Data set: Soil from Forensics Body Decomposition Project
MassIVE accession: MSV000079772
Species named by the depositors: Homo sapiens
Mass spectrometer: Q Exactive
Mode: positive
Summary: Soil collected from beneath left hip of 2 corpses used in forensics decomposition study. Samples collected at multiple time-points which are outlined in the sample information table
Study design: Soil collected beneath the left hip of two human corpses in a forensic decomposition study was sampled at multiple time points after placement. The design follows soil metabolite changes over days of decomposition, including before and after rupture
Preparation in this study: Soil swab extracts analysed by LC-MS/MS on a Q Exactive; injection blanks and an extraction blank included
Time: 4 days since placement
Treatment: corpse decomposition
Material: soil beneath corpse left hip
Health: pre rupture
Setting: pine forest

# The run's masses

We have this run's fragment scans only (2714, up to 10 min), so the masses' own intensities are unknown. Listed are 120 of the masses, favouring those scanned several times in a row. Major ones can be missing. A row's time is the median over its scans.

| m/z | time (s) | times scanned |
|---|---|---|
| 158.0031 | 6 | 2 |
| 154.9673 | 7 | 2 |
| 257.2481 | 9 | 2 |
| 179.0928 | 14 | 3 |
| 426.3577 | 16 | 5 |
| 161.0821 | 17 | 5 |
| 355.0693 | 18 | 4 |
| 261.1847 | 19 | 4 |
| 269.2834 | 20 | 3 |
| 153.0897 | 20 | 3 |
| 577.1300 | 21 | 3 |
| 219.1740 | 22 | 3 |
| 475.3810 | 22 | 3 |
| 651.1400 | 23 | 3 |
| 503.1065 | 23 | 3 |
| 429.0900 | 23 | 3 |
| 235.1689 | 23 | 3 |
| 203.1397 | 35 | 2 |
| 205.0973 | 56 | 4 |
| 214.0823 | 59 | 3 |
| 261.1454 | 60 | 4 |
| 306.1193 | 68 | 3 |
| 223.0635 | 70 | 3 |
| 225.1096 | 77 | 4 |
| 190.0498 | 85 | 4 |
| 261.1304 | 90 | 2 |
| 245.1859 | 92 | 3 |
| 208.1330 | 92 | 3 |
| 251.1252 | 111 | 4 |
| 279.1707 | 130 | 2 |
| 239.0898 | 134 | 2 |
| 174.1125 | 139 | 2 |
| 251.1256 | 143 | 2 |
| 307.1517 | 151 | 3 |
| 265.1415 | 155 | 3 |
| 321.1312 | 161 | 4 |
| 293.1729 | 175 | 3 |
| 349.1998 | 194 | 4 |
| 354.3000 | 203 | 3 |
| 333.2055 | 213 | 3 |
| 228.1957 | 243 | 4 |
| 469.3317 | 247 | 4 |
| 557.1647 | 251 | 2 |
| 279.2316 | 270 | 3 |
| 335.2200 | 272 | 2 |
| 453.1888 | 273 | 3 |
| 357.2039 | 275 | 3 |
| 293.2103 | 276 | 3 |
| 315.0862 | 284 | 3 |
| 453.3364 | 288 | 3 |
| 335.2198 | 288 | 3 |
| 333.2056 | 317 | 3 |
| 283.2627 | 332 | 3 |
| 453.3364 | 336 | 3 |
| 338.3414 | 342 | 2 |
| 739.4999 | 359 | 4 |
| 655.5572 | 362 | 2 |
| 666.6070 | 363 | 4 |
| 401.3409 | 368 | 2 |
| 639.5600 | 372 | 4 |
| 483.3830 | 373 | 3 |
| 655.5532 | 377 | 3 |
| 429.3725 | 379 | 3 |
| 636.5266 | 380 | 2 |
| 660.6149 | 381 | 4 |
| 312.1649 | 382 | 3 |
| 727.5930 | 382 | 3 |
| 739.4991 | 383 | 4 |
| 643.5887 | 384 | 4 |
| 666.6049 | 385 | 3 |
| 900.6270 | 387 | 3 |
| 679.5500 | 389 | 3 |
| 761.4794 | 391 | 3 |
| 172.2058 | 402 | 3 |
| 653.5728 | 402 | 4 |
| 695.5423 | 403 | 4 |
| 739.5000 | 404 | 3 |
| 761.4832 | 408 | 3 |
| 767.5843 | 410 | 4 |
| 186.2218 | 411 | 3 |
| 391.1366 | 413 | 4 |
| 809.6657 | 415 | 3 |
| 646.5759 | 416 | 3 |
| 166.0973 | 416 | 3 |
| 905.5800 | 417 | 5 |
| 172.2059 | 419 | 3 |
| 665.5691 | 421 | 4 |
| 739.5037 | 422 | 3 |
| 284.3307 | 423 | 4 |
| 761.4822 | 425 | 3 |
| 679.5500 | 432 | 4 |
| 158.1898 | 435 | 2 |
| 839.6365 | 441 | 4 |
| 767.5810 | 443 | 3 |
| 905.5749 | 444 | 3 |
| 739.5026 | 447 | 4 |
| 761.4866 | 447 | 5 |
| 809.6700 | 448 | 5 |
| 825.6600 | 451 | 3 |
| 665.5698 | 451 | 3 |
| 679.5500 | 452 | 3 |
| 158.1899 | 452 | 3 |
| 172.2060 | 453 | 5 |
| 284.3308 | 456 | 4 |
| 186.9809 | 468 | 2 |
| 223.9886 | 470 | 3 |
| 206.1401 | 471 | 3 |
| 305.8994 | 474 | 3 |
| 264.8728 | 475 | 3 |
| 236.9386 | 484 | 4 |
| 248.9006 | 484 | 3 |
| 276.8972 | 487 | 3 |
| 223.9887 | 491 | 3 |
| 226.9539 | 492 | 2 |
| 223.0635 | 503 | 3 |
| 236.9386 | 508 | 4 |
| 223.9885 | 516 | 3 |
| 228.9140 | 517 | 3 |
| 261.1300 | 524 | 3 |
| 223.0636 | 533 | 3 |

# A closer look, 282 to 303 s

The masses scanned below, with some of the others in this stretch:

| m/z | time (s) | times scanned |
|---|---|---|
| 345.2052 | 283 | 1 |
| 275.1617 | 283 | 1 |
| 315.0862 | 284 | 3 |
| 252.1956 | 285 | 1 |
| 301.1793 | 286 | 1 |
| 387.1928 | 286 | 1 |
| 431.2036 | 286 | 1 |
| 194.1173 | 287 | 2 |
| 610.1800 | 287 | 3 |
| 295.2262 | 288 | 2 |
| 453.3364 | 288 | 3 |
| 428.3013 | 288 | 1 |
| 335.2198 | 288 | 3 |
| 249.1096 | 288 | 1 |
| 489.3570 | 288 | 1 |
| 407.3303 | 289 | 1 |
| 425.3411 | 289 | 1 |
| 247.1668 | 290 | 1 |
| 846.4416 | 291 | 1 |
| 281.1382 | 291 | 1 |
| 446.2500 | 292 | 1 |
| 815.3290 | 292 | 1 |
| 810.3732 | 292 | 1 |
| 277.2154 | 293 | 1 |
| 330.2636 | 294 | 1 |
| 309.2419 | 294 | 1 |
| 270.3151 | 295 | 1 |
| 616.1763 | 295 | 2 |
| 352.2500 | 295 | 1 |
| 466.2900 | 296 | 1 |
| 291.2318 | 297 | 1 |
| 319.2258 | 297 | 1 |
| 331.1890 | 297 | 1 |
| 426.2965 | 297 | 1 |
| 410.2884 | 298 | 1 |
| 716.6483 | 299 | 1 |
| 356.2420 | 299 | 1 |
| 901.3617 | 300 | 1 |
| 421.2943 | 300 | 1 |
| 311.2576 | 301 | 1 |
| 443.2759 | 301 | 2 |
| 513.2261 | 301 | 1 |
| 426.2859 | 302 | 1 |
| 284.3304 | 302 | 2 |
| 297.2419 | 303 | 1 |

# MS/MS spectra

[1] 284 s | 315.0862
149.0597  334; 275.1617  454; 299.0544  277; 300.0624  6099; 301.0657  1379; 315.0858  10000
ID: [M+H]+ of C17H14O6: Pectolinarigenin, COc1ccc(-c2cc(=O)c3c(O)c(OC)c(O)cc3o2)cc1, or an isomer much like it. Class: Flavonoids.
Assigned peaks:
- 149.0597 C9H9O2+
- 299.0544 C16H11O6+ loss of CH4
- 300.0624 C16H12O6+•
- 315.0858 C17H15O6+ (precursor)
Chance of each structure for C17H14O6 [M+H]+:
- Pectolinarigenin, COc1ccc(-c2cc(=O)c3c(O)c(OC)c(O)cc3o2)cc1, p=0.46
- ladanein, COc1ccc(-c2cc(=O)c3c(O)c(O)c(OC)cc3o2)cc1, p=0.07
- other, p=0.47

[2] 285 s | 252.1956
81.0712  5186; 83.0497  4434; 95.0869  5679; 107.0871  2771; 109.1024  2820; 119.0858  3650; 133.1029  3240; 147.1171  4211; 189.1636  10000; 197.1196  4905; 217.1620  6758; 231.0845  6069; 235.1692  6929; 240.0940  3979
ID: The ion is C15H26NO2+.

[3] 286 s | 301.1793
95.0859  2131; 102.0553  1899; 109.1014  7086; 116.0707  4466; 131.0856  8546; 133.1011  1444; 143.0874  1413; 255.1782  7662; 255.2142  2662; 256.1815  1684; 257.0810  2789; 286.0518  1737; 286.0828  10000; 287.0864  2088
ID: Best ion formula, uncertain: C19H25O3+.

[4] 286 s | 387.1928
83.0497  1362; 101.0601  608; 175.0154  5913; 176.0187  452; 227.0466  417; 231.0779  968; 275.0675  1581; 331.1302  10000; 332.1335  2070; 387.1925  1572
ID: Best ion formula, uncertain: C21H27N2O5+. This scan alone may not settle the call.
Assigned peaks:
- 83.0497 C5H7O+
- 101.0601 C5H9O2+
- 275.0675 C13H11N2O5+
- 331.1302 C17H19N2O5+ loss of C4H8
- 387.1925 C21H27N2O5+ (precursor)

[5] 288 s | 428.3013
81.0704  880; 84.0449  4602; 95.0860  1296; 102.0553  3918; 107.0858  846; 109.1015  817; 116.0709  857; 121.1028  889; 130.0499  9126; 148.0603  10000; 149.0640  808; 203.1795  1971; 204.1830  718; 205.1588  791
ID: Ion C23H42NO6+, likely [M+H]+ of C23H41NO6; structure open. Class: Carboxylic acids and derivatives.
Assigned peaks:
- 81.0704 C6H9+
- 84.0449 C4H6NO+
- 95.0860 C7H11+
- 102.0553 C4H8NO2+
- 107.0858 C8H11+
- 109.1015 C8H13+
- 116.0709 C5H10NO2+
- 130.0499 C5H8NO3+
- 148.0603 C5H10NO4+
- 203.1795 C15H23+
- 205.1588 C14H21O+

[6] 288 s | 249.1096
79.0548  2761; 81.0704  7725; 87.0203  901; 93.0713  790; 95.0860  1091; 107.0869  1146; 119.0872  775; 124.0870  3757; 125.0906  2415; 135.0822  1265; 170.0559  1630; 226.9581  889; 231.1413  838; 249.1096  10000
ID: Best ion formula, uncertain: C12H18NaO4+. The call may need more than this one scan.
Assigned peaks:
- 79.0548 C6H7+
- 81.0704 C6H9+
- 95.0860 C7H11+
- 249.1096 C12H18NaO4+ (precursor)

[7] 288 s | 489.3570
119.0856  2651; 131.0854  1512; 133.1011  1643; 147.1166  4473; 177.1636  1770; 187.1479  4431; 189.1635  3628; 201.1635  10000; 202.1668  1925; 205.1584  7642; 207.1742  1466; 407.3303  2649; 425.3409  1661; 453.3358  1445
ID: [M+H]+ of euscaphic acid (C30H48O5); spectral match. CC1CCC2(C(=O)O)CCC3(C)C(=CCC4C5(C)CC(O)C(O)C(C)(C)C5CCC43C)C2C1(C)O The isomer arjunic acid (CC1(C)CCC2(C(=O)O)CCC3(C)C(=CCC4C5(C)CC(O)C(O)C(C)(C)C5CCC43C)C2C1O) fits about as well.
Assigned peaks:
- 119.0856 C9H11+
- 131.0854 C10H11+
- 133.1011 C10H13+
- 147.1166 C11H15+
- 177.1636 C13H21+
- 187.1479 C14H19+
- 189.1635 C14H21+
- 201.1635 C15H21+
- 205.1584 C14H21O+
- 207.1742 C14H23O+
- 407.3303 C29H43O+
- 425.3409 C29H45O2+ loss of CH2O2 + H2O

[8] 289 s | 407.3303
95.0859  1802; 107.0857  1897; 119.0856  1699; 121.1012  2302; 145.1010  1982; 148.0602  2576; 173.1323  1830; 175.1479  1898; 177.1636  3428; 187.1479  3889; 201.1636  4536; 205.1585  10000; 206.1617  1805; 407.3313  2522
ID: The ion is C29H43O+.
Assigned peaks:
- 95.0859 C7H11+
- 107.0857 C8H11+
- 119.0856 C9H11+
- 145.1010 C11H13+
- 173.1323 C13H17+
- 175.1479 C13H19+
- 177.1636 C13H21+
- 187.1479 C14H19+
- 201.1636 C15H21+
- 205.1585 C14H21O+
- 407.3313 C29H43O+ (precursor)

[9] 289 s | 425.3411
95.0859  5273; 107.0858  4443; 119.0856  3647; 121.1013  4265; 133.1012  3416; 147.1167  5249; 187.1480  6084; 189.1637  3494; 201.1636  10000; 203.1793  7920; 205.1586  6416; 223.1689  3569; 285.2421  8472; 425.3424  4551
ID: Ion C29H45O2+, likely [M+H]+ of C29H44O2; structure open.
Assigned peaks:
- 95.0859 C7H11+
- 107.0858 C8H11+
- 119.0856 C9H11+
- 133.1012 C10H13+
- 147.1167 C11H15+
- 187.1480 C14H19+
- 189.1637 C14H21+
- 201.1636 C15H21+
- 203.1793 C15H23+
- 205.1586 C14H21O+
- 223.1689 C14H23O2+
- 425.3424 C29H45O2+ (precursor)
Chance of each structure for C29H44O2 [M+H]+:
- CC1(C)CCC2=C(C1)C1CCC3C4(C)CCC(=O)C(C)(C)C4CCC3(C)C1(C)CC2=O (in silico), p=0.11
- CC1CCC2(C=O)CCC3(C)C(=CCC4C5(C)CCC(=O)C(C)(C)C5CCC43C)C2C1, p=0.05
- other, p=0.84

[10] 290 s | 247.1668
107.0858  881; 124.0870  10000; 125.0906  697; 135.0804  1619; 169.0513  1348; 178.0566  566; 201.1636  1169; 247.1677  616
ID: The ion at 124.0870 would be the monomer if this is a proton-bound dimer. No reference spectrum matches. No confident formula. By mass alone: 124.0870 C6H10N3+, 107.0858 C8H11+.

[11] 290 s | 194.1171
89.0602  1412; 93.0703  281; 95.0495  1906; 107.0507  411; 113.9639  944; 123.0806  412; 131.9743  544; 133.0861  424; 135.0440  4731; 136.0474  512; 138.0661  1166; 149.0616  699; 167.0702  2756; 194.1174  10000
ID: The ion is C11H16NO2+. This scan alone may not settle the call.
Assigned peaks:
- 93.0703 C7H9+
- 95.0495 C6H7O+ loss of C5H9NO
- 123.0806 C8H11O+ loss of C3H5NO
- 135.0440 C8H7O2+ loss of C3H9N
- 194.1174 C11H16NO2+ (precursor)

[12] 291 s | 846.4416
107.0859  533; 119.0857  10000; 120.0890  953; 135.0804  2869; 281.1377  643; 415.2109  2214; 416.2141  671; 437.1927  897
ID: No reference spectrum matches. No confident formula. By mass alone: 135.0804 C9H11O+, 119.0857 C9H11+, 107.0859 C8H11+.

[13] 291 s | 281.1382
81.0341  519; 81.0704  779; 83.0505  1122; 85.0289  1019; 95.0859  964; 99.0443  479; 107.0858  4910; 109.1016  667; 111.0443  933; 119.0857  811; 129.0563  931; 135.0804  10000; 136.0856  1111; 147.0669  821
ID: The ion is C15H21O5+.
Assigned peaks:
- 81.0341 C5H5O+
- 81.0704 C6H9+
- 85.0289 C4H5O2+
- 95.0859 C7H11+
- 99.0443 C5H7O2+
- 107.0858 C8H11+
- 109.1016 C8H13+
- 111.0443 C6H7O2+
- 119.0857 C9H11+
- 135.0804 C9H11O+
Chance of each structure for C15H22O6 [M+H-H2O]+:
- Cc1ccc(C2OC(CO)C(O)C(C(O)CO)O2)cc1C, p=0.09
- Cc1ccc(C2OCC(O)C(C(O)C(O)CO)O2)c(C)c1, p=0.05
- other, p=0.86

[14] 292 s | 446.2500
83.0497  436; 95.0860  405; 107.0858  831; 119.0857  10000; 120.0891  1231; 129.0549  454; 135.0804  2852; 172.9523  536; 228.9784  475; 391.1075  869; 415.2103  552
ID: Ion C23H37NNaO6+, likely [M+Na]+ of C23H37NO6; structure open. Class: Carboxylic acids and derivatives. This ion alone may not settle the call.
Assigned peaks:
- 83.0497 C5H7O+
- 95.0860 C7H11+
- 107.0858 C8H11+
- 119.0857 C9H11+
- 129.0549 C6H9O3+
- 135.0804 C9H11O+
- 415.2103 C22H32NaO6+ loss of CH5N

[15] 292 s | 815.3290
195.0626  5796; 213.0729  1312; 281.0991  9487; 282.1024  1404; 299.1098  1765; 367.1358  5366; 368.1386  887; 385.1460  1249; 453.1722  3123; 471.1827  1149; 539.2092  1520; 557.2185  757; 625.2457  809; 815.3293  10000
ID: [M+Na]+ of C36H56O19, probably CC(O)CC(=O)OC(C)CC(=O)OC(C)CC(=O)OC(C)CC(=O)OC(C)CC(=O)OC(C)CC(=O)OC(C)CC(=O)OC(C)CC(=O)OC(C)CC(=O)O.
Assigned peaks:
- 195.0626 C8H12NaO4+
- 213.0729 C8H14NaO5+
- 281.0991 C12H18NaO6+
- 299.1098 C12H20NaO7+
- 367.1358 C16H24NaO8+
- 385.1460 C16H26NaO9+
- 453.1722 C20H30NaO10+
- 471.1827 C20H32NaO11+
- 539.2092 C24H36NaO12+
- 625.2457 C28H42NaO14+
- 815.3293 C36H56NaO19+ (precursor)
Chance of each structure for C36H56O19 [M+Na]+:
- CC(O)CC(=O)OC(C)CC(=O)OC(C)CC(=O)OC(C)CC(=O)OC(C)CC(=O)OC(C)CC(=O)OC(C)CC(=O)OC(C)CC(=O)OC(C)CC(=O)O, p=0.78
- other, p=0.22

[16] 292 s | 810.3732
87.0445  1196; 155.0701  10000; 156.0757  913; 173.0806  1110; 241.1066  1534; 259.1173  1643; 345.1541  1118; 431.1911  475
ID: Elutes with scan 15, and together they fit one molecule, C36H56O19, as [M+Na]+ there and [M+NH4]+ here. [M+NH4]+ of C36H56O19, probably CC(O)CC(=O)OC(C)CC(=O)OC(C)CC(=O)OC(C)CC(=O)OC(C)CC(=O)OC(C)CC(=O)OC(C)CC(=O)OC(C)CC(=O)OC(C)CC(=O)O.
Assigned peaks:
- 87.0445 C4H7O2+
- 155.0701 C8H11O3+
- 173.0806 C8H13O4+
- 241.1066 C12H17O5+
- 259.1173 C12H19O6+
- 345.1541 C16H25O8+
- 431.1911 C20H31O10+
Chance of each structure for C36H56O19 [M+NH4]+:
- CC(O)CC(=O)OC(C)CC(=O)OC(C)CC(=O)OC(C)CC(=O)OC(C)CC(=O)OC(C)CC(=O)OC(C)CC(=O)OC(C)CC(=O)OC(C)CC(=O)O, p=0.75
- other, p=0.25

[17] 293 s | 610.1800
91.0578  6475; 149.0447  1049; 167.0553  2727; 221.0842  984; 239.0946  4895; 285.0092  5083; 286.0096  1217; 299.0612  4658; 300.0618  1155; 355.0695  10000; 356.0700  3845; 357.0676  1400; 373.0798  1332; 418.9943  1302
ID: Reads as siloxane background ion.

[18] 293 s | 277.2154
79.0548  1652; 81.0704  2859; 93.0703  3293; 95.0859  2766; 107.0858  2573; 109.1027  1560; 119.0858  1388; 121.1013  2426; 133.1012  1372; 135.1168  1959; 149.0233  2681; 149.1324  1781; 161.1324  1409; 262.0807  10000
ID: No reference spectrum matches. No confident formula. By mass alone: 161.1324 C12H17+, 149.1324 C11H17+, 135.1168 C10H15+, 133.1012 C10H13+, 119.0858 C9H11+, 107.0858 C8H11+, 95.0859 C7H11+, 93.0703 C7H9+, 81.0704 C6H9+, 79.0548 C6H7+.

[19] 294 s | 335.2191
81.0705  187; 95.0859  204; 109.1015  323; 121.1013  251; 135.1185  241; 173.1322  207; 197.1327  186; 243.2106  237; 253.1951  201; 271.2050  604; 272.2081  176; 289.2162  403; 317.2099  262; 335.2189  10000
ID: The ion is C18H32NaO4+. This scan alone may not settle the call.

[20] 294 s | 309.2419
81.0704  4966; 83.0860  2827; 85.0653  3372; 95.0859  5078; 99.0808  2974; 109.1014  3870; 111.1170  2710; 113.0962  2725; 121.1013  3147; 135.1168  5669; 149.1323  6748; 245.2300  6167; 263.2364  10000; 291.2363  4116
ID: The ion is C19H33O3+.
Assigned peaks:
- 81.0704 C6H9+
- 83.0860 C6H11+
- 85.0653 C5H9O+
- 95.0859 C7H11+
- 99.0808 C6H11O+
- 109.1014 C8H13+
- 111.1170 C8H15+
- 113.0962 C7H13O+
- 135.1168 C10H15+
- 149.1323 C11H17+
- 263.2364 C18H31O+ loss of CH2O2

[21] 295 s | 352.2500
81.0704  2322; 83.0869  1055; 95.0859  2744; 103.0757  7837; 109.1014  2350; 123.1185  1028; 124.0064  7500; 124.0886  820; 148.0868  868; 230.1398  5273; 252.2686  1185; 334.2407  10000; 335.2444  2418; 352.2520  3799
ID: Best ion formula, uncertain: C17H38NO4S+. This scan alone may not settle the call.
Assigned peaks:
- 81.0704 C6H9+
- 95.0859 C7H11+
- 103.0757 C5H11O2+
- 109.1014 C8H13+
- 124.0064 C2H6NO3S+
- 252.2686 C17H34N+
- 334.2407 C17H36NO3S+ loss of H2O
- 352.2520 C17H38NO4S+ (precursor)
Chance of each structure for C17H37NO4S [M+H]+:
- Capnine, CC(C)CCCCCCCCCCCC(O)C(N)CS(=O)(=O)O, p=0.20
- CCCCCCCCCCCCCCC(O)C(N)CS(=O)(=O)O (in silico), p=0.04
- other, p=0.76

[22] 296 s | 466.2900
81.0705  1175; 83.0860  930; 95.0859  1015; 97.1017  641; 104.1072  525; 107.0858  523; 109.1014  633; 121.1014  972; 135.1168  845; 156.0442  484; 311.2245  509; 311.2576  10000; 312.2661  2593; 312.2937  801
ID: C22H45NO7P+ fits the precursor's mass; [M+H]+ of C22H44NO7P. Structure not assigned.
Assigned peaks:
- 81.0705 C6H9+
- 83.0860 C6H11+
- 95.0859 C7H11+
- 97.1017 C7H13+
- 104.1072 C5H14NO+
- 107.0858 C8H11+
- 109.1014 C8H13+
- 135.1168 C10H15+
- 156.0442 C10H6NO+
- 311.2576 C19H35O3+

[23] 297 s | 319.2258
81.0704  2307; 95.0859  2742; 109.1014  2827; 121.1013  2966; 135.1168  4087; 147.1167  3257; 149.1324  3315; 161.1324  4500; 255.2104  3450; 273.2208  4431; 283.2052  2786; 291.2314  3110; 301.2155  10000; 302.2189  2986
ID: The ion is C20H31O3+.
Assigned peaks:
- 81.0704 C6H9+
- 95.0859 C7H11+
- 109.1014 C8H13+
- 135.1168 C10H15+
- 147.1167 C11H15+
- 149.1324 C11H17+
- 161.1324 C12H17+
- 255.2104 C19H27+ loss of CH2O2 + H2O
- 273.2208 C19H29O+ loss of CH2O2
- 283.2052 C20H27O+ loss of 2 H2O
- 291.2314 C19H31O2+ loss of CO
- 301.2155 C20H29O2+ loss of H2O

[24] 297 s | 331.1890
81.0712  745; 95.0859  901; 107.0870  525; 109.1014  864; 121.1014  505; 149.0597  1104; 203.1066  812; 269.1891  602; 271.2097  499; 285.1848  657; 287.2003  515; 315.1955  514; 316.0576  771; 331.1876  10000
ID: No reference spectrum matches. Tentative formulas, best first: C20H27O4+, score 0.32. Losses from the precursor: CO2 to 287.2003, CH2O2 to 285.1848. By mass alone: 109.1014 C8H13+, 95.0859 C7H11+.

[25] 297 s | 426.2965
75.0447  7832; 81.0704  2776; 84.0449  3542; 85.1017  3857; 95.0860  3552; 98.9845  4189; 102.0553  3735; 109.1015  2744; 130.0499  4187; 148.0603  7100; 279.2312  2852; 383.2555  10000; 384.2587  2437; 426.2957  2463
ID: Likely the lipid LPE O-15:0 (C20H44NO6P, [M+H]+).
Assigned peaks:
- 75.0447 C3H7O2+
- 81.0704 C6H9+
- 84.0449 C4H6NO+
- 85.1017 C6H13+
- 95.0860 C7H11+
- 98.9845 H4O4P+
- 102.0553 C4H8NO2+
- 109.1015 C8H13+
- 130.0499 C5H8NO3+
- 279.2312 C18H31O2+
- 383.2555 C18H40O6P+ loss of C2H5N
- 426.2957 C20H45NO6P+ (precursor)

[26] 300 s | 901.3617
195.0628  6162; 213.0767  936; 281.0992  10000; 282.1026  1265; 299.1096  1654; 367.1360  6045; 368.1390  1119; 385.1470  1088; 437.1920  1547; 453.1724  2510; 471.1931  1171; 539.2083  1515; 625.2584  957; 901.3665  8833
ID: [M+Na]+ of C40H62O21, probably CC(O)CC(=O)OC(C)CC(=O)OC(C)CC(=O)OC(C)CC(=O)OC(C)CC(=O)OC(C)CC(=O)OC(C)CC(=O)OC(C)CC(=O)OC(C)CC(=O)OC(C)CC(=O)O. Class: Carboxylic acids and derivatives.
Assigned peaks:
- 195.0628 C8H12NaO4+
- 213.0767 C10H13O5+
- 281.0992 C12H18NaO6+
- 299.1096 C12H20NaO7+
- 367.1360 C16H24NaO8+
- 385.1470 C16H26NaO9+
- 437.1920 C33H25O+
- 453.1724 C20H30NaO10+
- 625.2584 C23H45O19+
- 901.3665 C40H62NaO21+ (precursor)
Chance of each structure for C40H62O21 [M+Na]+:
- CC(O)CC(=O)OC(C)CC(=O)OC(C)CC(=O)OC(C)CC(=O)OC(C)CC(=O)OC(C)CC(=O)OC(C)CC(=O)OC(C)CC(=O)OC(C)CC(=O)OC(C)CC(=O)O, p=0.75
- other, p=0.25

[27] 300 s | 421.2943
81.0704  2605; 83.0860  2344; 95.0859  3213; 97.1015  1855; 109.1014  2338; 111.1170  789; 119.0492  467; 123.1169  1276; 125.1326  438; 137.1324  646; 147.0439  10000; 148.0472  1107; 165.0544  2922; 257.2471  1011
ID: The ion is C25H41O5+.
Assigned peaks:
- 81.0704 C6H9+
- 83.0860 C6H11+
- 95.0859 C7H11+
- 97.1015 C7H13+
- 109.1014 C8H13+
- 111.1170 C8H15+
- 119.0492 C8H7O+
- 123.1169 C9H15+
- 125.1326 C9H17+
- 137.1324 C10H17+
- 147.0439 C9H7O2+
- 165.0544 C9H9O3+
- 257.2471 C16H33O2+

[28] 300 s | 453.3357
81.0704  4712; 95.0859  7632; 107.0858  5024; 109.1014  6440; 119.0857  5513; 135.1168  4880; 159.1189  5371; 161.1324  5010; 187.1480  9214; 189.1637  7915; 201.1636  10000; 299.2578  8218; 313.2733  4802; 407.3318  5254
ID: Elutes with scan 7, and the two masses fit one molecule, C30H48O5, as [M+H]+ there and [M+H-2H2O]+ here. That would make the ion C30H45O3+.
Assigned peaks:
- 81.0704 C6H9+
- 95.0859 C7H11+
- 107.0858 C8H11+
- 109.1014 C8H13+
- 119.0857 C9H11+
- 135.1168 C10H15+
- 161.1324 C12H17+
- 187.1480 C14H19+
- 189.1637 C14H21+
- 201.1636 C15H21+
- 299.2578 C18H35O3+
- 313.2733 C19H37O3+
- 407.3318 C29H43O+ loss of CH2O2

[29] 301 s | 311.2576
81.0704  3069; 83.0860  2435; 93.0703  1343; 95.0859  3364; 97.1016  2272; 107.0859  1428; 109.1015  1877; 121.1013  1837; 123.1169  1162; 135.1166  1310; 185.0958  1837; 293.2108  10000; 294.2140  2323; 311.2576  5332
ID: Best ion formula, uncertain: C19H35O3+. May be an in-source fragment.
Assigned peaks:
- 81.0704 C6H9+
- 83.0860 C6H11+
- 93.0703 C7H9+
- 95.0859 C7H11+
- 97.1016 C7H13+
- 107.0859 C8H11+
- 109.1015 C8H13+
- 123.1169 C9H15+
- 135.1166 C10H15+
- 311.2576 C19H35O3+ (precursor)

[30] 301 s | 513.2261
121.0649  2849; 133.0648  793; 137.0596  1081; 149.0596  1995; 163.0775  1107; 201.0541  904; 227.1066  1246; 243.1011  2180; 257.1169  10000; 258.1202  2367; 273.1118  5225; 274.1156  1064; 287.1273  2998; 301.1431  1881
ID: The ion at 257.1169 would be the monomer if this is a proton-bound dimer. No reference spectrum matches. No confident formula. By mass alone: 121.0649 C8H9O+.

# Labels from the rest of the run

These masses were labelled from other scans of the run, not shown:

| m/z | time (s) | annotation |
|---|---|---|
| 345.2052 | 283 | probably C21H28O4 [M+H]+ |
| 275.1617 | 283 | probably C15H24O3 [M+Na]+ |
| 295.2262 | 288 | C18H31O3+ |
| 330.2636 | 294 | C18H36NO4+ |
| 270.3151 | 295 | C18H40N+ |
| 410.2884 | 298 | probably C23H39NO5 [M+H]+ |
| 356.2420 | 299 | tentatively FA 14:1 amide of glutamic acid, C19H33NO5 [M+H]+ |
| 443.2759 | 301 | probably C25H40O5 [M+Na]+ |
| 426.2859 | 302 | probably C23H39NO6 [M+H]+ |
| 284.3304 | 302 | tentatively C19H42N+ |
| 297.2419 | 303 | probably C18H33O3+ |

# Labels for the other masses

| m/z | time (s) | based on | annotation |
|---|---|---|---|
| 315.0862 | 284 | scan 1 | Pectolinarigenin or an isomer, C17H14O6 [M+H]+ |
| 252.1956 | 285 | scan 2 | probably C15H26NO2+ |
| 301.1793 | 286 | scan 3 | tentatively C19H25O3+ |
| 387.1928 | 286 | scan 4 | tentatively C21H27N2O5+ |
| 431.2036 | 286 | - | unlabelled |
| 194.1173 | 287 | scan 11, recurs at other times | probably C11H16NO2+ (perhaps background, or a peak's tail) |
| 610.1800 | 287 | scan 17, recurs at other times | probably a siloxane background ion (perhaps background, or a peak's tail) |
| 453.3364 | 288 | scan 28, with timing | probably [M+H-2H2O]+ of the molecule that gives 489.3570 (putatively euscaphic acid or an isomer) |
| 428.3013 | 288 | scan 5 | probably C23H41NO6 [M+H]+ |
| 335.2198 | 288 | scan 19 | probably C18H32NaO4+ |
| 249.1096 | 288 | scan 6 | tentatively C12H18NaO4+ |
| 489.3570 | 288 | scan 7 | putatively euscaphic acid or an isomer, C30H48O5 [M+H]+ |
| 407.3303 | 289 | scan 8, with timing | probably [M+H-H2O]+ of the molecule that gives 425.3411 (C29H44O2) |
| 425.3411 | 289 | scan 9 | probably C29H44O2 [M+H]+ |
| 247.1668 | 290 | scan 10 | unlabelled |
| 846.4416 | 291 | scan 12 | unlabelled |
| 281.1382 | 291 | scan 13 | C15H21O5+ |
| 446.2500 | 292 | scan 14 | probably C23H37NO6 [M+Na]+ |
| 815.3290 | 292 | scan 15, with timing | probably [M+Na]+ of the molecule that gives 810.3732 (C36H56O19), usually a lab contaminant |
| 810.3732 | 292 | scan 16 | likely CC(O)CC(=O)OC(C)CC(=O)OC(C)CC(=O)OC(C)CC(=O)OC(C)CC(=O)OC(C)CC(=O)OC(C)CC(=O)OC(C)CC(=O)OC(C)CC(=O)O, C36H56O19 [M+NH4]+, usually a lab contaminant |
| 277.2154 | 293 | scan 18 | unlabelled |
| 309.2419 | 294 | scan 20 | C19H33O3+ |
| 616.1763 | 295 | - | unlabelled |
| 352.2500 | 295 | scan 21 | tentatively C17H38NO4S+ |
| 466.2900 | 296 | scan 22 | probably C22H44NO7P [M+H]+ |
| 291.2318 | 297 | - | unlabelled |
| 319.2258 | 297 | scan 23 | C20H31O3+ |
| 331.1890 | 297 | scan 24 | unlabelled |
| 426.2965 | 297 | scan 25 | likely LPE O-15:0, C20H44NO6P [M+H]+ |
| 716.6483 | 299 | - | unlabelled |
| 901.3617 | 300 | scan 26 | likely CC(O)CC(=O)OC(C)CC(=O)OC(C)CC(=O)OC(C)CC(=O)OC(C)CC(=O)OC(C)CC(=O)OC(C)CC(=O)OC(C)CC(=O)OC(C)CC(=O)OC(C)CC(=O)O, C40H62O21 [M+Na]+ |
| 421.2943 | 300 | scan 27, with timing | probably [M+H]+ of the molecule that gives 443.2759 (C25H40O5) |
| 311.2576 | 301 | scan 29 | tentatively C19H35O3+ |
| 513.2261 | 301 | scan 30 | unlabelled |

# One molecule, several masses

- At 288 s, 2 masses probably come from one molecule, putatively euscaphic acid or an isomer (C30H48O5): 489.3570 [M+H]+ and 453.3364 [M+H-2H2O]+.
- At 289 s, 2 masses probably come from one molecule, C29H44O2: 425.3411 [M+H]+ and 407.3303 [M+H-H2O]+.
- At 292 s, 2 masses probably come from one molecule, likely CC(O)CC(=O)OC(C)CC(=O)OC(C)CC(=O)OC(C)CC(=O)OC(C)CC(=O)OC(C)CC(=O)OC(C)CC(=O)OC(C)CC(=O)OC(C)CC(=O)O (C36H56O19), usually a lab contaminant: 810.3732 [M+NH4]+ and 815.3290 [M+Na]+.
- At 301 s, 2 masses probably come from one molecule, C25H40O5: 443.2759 [M+Na]+ and 421.2943 [M+H]+.